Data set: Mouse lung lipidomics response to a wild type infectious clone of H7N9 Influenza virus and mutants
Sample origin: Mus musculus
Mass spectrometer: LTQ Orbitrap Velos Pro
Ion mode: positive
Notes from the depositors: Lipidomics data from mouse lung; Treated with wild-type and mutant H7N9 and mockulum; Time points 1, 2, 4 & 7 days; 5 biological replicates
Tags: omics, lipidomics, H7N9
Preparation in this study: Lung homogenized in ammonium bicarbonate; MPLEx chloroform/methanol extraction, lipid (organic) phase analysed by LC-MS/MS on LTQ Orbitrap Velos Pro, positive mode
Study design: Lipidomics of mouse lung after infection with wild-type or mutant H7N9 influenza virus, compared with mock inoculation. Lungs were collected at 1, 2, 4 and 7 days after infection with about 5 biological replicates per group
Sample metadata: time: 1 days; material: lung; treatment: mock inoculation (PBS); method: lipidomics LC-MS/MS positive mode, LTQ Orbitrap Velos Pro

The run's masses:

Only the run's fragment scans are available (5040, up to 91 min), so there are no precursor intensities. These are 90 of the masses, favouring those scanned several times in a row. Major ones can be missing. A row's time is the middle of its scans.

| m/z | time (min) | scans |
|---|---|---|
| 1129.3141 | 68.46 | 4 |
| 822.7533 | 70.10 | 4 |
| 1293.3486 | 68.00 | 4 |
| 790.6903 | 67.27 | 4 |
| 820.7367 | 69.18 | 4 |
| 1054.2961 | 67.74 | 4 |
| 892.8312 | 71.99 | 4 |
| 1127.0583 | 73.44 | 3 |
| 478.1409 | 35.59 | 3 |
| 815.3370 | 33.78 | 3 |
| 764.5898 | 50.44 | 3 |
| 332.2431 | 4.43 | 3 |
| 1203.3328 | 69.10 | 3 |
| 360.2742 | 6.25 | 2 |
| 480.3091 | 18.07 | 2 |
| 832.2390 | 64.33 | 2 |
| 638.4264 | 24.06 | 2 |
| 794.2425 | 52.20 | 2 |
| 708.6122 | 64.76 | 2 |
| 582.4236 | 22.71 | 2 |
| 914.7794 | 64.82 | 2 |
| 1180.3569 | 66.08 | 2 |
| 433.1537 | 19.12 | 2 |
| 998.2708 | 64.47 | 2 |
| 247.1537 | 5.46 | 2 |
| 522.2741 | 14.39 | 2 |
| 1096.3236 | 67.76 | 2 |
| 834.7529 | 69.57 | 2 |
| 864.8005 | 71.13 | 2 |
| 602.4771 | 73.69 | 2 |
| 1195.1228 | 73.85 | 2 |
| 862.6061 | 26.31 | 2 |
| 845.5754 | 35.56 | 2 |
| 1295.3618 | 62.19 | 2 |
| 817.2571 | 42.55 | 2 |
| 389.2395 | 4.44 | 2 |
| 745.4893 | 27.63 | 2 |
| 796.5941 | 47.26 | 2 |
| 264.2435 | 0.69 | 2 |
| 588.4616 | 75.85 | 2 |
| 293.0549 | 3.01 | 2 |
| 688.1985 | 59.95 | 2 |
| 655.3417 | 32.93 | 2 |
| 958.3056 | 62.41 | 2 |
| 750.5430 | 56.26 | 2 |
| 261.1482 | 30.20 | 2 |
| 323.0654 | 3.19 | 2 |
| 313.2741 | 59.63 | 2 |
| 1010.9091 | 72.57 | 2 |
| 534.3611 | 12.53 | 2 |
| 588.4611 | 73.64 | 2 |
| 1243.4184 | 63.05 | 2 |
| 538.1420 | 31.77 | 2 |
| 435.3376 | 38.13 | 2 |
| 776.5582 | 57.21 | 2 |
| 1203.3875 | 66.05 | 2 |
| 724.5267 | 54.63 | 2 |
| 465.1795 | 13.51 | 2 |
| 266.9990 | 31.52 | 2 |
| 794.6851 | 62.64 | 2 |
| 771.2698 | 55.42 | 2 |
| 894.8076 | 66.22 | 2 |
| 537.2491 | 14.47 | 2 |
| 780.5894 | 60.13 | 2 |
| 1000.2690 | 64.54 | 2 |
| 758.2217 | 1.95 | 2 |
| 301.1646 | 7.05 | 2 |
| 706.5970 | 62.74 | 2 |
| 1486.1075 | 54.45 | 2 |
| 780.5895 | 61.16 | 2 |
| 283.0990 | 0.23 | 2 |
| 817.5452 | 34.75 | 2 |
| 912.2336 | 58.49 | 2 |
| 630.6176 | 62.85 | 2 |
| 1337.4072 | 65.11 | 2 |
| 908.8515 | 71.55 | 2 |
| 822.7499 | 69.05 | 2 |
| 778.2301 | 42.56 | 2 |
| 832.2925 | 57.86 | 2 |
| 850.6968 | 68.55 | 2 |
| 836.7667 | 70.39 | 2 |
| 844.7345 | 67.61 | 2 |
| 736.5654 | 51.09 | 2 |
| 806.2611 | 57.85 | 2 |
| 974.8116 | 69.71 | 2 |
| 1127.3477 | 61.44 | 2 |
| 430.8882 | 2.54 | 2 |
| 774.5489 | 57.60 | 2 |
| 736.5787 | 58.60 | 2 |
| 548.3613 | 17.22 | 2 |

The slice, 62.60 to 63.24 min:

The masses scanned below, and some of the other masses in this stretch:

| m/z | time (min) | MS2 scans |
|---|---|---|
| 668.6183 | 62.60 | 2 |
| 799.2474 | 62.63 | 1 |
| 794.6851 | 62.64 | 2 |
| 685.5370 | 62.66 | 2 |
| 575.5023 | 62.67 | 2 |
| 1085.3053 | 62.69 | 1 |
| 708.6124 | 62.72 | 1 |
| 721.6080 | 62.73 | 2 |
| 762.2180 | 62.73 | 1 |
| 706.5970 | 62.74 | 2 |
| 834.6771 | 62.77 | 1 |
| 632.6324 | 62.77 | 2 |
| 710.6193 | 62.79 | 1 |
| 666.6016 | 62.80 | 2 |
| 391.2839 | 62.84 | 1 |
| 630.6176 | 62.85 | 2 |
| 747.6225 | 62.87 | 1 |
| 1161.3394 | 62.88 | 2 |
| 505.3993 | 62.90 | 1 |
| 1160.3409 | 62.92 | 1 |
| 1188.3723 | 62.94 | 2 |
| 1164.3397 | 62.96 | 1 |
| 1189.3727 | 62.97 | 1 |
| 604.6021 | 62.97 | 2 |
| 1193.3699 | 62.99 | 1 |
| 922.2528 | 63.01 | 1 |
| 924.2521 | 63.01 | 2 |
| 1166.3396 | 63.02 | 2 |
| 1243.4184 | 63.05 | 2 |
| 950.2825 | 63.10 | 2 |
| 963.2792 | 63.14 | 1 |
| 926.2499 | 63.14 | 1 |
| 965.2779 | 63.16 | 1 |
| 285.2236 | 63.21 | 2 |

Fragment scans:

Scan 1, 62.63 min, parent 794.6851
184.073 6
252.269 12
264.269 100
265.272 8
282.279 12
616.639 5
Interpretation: Likely formula C48H93NO8 ([M+H-H2O]+, ion C48H92NO7+). (p = 0.99).
Fragment ions:
  252.269 C17H34N+
  264.269 C18H34N+
  282.279 C18H36NO+
  616.639 C42H82NO+

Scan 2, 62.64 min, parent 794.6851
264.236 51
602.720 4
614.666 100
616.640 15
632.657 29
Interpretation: Composition C48H92NO7+; not identified further. A better scan would help confirm this.

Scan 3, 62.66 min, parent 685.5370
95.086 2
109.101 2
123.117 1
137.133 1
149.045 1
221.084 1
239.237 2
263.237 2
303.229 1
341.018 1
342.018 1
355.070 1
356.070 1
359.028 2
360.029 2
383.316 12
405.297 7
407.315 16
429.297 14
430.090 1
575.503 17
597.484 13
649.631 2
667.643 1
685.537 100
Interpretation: Likely formula C41H74O6 ([M+Na]+, ion C41H74NaO6+). (p = 0.98).
Fragment ions:
  95.086 C7H11+
  109.101 C8H13+
  123.117 C9H15+
  137.133 C10H17+
  149.045 C5H9O5+
  239.237 C16H31O+
  263.237 C18H31O+
  303.229 C18H32NaO2+
  383.316 C23H43O4+
  405.297 C23H42NaO4+
  407.315 C25H43O4+
  429.297 C25H42NaO4+
  597.484 C37H66NaO4+
  685.537 C41H74NaO6+ precursor

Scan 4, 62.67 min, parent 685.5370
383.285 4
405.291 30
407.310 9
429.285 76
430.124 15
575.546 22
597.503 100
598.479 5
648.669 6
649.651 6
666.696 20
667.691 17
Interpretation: Composition C41H74NaO6+; not identified further. A better scan would help confirm this.

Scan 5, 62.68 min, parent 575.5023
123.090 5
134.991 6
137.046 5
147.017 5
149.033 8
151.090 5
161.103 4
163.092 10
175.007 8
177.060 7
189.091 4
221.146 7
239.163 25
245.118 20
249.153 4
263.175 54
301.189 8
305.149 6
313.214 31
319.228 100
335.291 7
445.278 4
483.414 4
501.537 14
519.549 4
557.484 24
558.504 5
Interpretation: Best ion formula, uncertain: C37H67O4+.

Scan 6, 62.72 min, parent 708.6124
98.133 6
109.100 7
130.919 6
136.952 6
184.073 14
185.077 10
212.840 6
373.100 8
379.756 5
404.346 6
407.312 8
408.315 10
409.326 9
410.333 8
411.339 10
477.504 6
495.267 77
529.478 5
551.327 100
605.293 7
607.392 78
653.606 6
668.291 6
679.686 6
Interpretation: Best ion formula, uncertain: C43H82NO6+. The call may need more than this one scan. Much of the strong signal is not assigned to this ion.

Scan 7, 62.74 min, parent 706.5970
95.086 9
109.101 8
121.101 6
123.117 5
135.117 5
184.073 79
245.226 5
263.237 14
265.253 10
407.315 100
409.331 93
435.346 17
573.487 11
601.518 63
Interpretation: triacylglycerol; TG 40:3; C43H76O6; [M+NH4]+. Sum composition; the individual chains are not resolved.
Fragment ions:
  95.086 C7H11+
  109.101 C8H13+
  121.101 C9H13+
  123.117 C9H15+
  135.117 C10H15+
  245.226 C18H29+
  263.237 C18H31O+
  265.253 C18H33O+
  407.315 C25H43O4+
  409.331 C25H45O4+
  435.346 C27H47O4+
  573.487 C37H65O4+
  601.518 C39H69O4+

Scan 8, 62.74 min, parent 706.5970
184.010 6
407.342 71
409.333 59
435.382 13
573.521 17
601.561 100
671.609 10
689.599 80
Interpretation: Best ion formula, uncertain: C43H80NO6+. A better scan would help confirm this.

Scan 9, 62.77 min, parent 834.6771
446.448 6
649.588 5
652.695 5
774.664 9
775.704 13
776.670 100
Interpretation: Best ion formula, uncertain: C48H93NNaO8+. Another ion of the same compound would help confirm this.

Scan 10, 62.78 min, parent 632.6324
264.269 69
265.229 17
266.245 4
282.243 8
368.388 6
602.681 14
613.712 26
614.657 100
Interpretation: Lipid: Cer 18:1;O2/24:0 (C42H83NO3, [M+H-H2O]+). Double-bond positions are not determined.
Fragment ions:
  264.269 C18H34N+
  282.243 C17H32NO2+
  368.388 C24H50NO+

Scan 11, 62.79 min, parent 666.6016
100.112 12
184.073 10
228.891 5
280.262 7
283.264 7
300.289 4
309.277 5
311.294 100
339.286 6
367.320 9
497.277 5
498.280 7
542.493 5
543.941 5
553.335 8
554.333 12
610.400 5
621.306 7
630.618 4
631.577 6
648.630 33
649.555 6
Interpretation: Likely formula C41H76O5 ([M+NH4]+, ion C41H80NO5+). (p = 0.91). Likely class: Glycerolipids. A better scan would help confirm this.
Fragment ions:
  283.264 C18H35O2+
  300.289 C18H38NO2+
  311.294 C20H39O2+
  367.320 C23H43O3+

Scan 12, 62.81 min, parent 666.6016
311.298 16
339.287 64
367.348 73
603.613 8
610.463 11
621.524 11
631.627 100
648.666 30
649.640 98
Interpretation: Best ion formula, uncertain: C41H80NO5+. Much of the strong signal is not assigned to this ion.

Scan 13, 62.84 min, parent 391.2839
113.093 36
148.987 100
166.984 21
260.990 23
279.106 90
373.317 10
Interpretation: Best ion formula, uncertain: C24H39O4+. A better scan would help confirm this. Much of the strong signal is not assigned to this ion.

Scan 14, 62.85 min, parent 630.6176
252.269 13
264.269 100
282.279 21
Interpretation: Likely formula C42H81NO3 ([M+H-H2O]+, ion C42H80NO2+). (p = 1.00). Likely class: Sphingolipids.
Fragment ions:
  252.269 C17H34N+
  264.269 C18H34N+
  282.279 C18H36NO+

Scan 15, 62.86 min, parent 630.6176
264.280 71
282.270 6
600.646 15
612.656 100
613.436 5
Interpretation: Composition C42H80NO2+; not identified further. A better scan would help confirm this. Much of the strong signal is not assigned to this ion.

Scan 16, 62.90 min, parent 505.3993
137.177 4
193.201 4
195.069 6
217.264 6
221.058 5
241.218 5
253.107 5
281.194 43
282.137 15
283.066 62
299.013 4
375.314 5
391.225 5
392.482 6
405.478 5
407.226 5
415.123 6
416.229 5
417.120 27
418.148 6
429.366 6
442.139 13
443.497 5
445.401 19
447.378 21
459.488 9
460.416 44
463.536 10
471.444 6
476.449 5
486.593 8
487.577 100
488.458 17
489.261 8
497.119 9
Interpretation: Reads as siloxane background ion. A better scan would help confirm this. (p = 0.93)

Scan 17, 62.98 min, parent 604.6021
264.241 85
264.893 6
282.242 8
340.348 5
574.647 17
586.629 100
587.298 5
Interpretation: Composition C40H78NO2+; not identified further. A better scan would help confirm this. Much of the strong signal is not assigned to this ion.

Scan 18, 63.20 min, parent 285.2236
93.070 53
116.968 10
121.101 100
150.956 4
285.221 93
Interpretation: Best ion formula, uncertain: C20H29O+. (p = 0.80).
Fragment ions:
  93.070 C7H9+
  121.101 C9H13+
  285.221 C20H29O+ precursor

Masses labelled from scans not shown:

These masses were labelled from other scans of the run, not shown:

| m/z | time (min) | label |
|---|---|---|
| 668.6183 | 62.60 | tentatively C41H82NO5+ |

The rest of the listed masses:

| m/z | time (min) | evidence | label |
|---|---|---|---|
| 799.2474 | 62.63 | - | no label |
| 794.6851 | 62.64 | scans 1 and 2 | probably C48H93NO8 [M+H-H2O]+ |
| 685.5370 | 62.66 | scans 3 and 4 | probably C41H74O6 [M+Na]+ |
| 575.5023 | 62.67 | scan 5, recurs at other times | tentatively C37H67O4+ (perhaps background, or a peak's tail) |
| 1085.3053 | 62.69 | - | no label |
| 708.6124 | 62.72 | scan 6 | tentatively C43H82NO6+ (the spectrum may be mixed) |
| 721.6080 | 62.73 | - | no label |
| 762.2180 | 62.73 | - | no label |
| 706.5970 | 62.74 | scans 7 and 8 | TG 40:3, C43H76O6 [M+NH4]+ |
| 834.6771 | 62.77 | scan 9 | tentatively C48H93NNaO8+ |
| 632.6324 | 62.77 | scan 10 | Cer 18:1;O2/24:0, C42H83NO3 [M+H-H2O]+ |
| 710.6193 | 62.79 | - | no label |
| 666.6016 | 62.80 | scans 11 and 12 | probably C41H76O5 [M+NH4]+ |
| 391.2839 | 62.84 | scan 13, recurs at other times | tentatively C24H39O4+ (the spectrum may be mixed) (perhaps background, or a peak's tail) |
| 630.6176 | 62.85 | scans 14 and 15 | probably C42H81NO3 [M+H-H2O]+ |
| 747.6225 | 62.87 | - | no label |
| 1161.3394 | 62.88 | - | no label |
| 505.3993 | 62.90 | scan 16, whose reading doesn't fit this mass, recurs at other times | no label (perhaps background, or a peak's tail) |
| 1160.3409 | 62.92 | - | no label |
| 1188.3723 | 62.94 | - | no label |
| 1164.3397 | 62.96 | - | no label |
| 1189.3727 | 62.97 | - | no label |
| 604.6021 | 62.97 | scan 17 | probably C40H78NO2+ (the spectrum may be mixed) |
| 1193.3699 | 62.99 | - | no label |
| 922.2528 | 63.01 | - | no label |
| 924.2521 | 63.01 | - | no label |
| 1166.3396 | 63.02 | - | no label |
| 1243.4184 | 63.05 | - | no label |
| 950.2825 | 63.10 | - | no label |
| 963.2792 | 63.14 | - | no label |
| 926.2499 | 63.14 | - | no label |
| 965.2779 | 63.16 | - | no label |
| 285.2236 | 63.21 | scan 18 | tentatively C20H29O+ |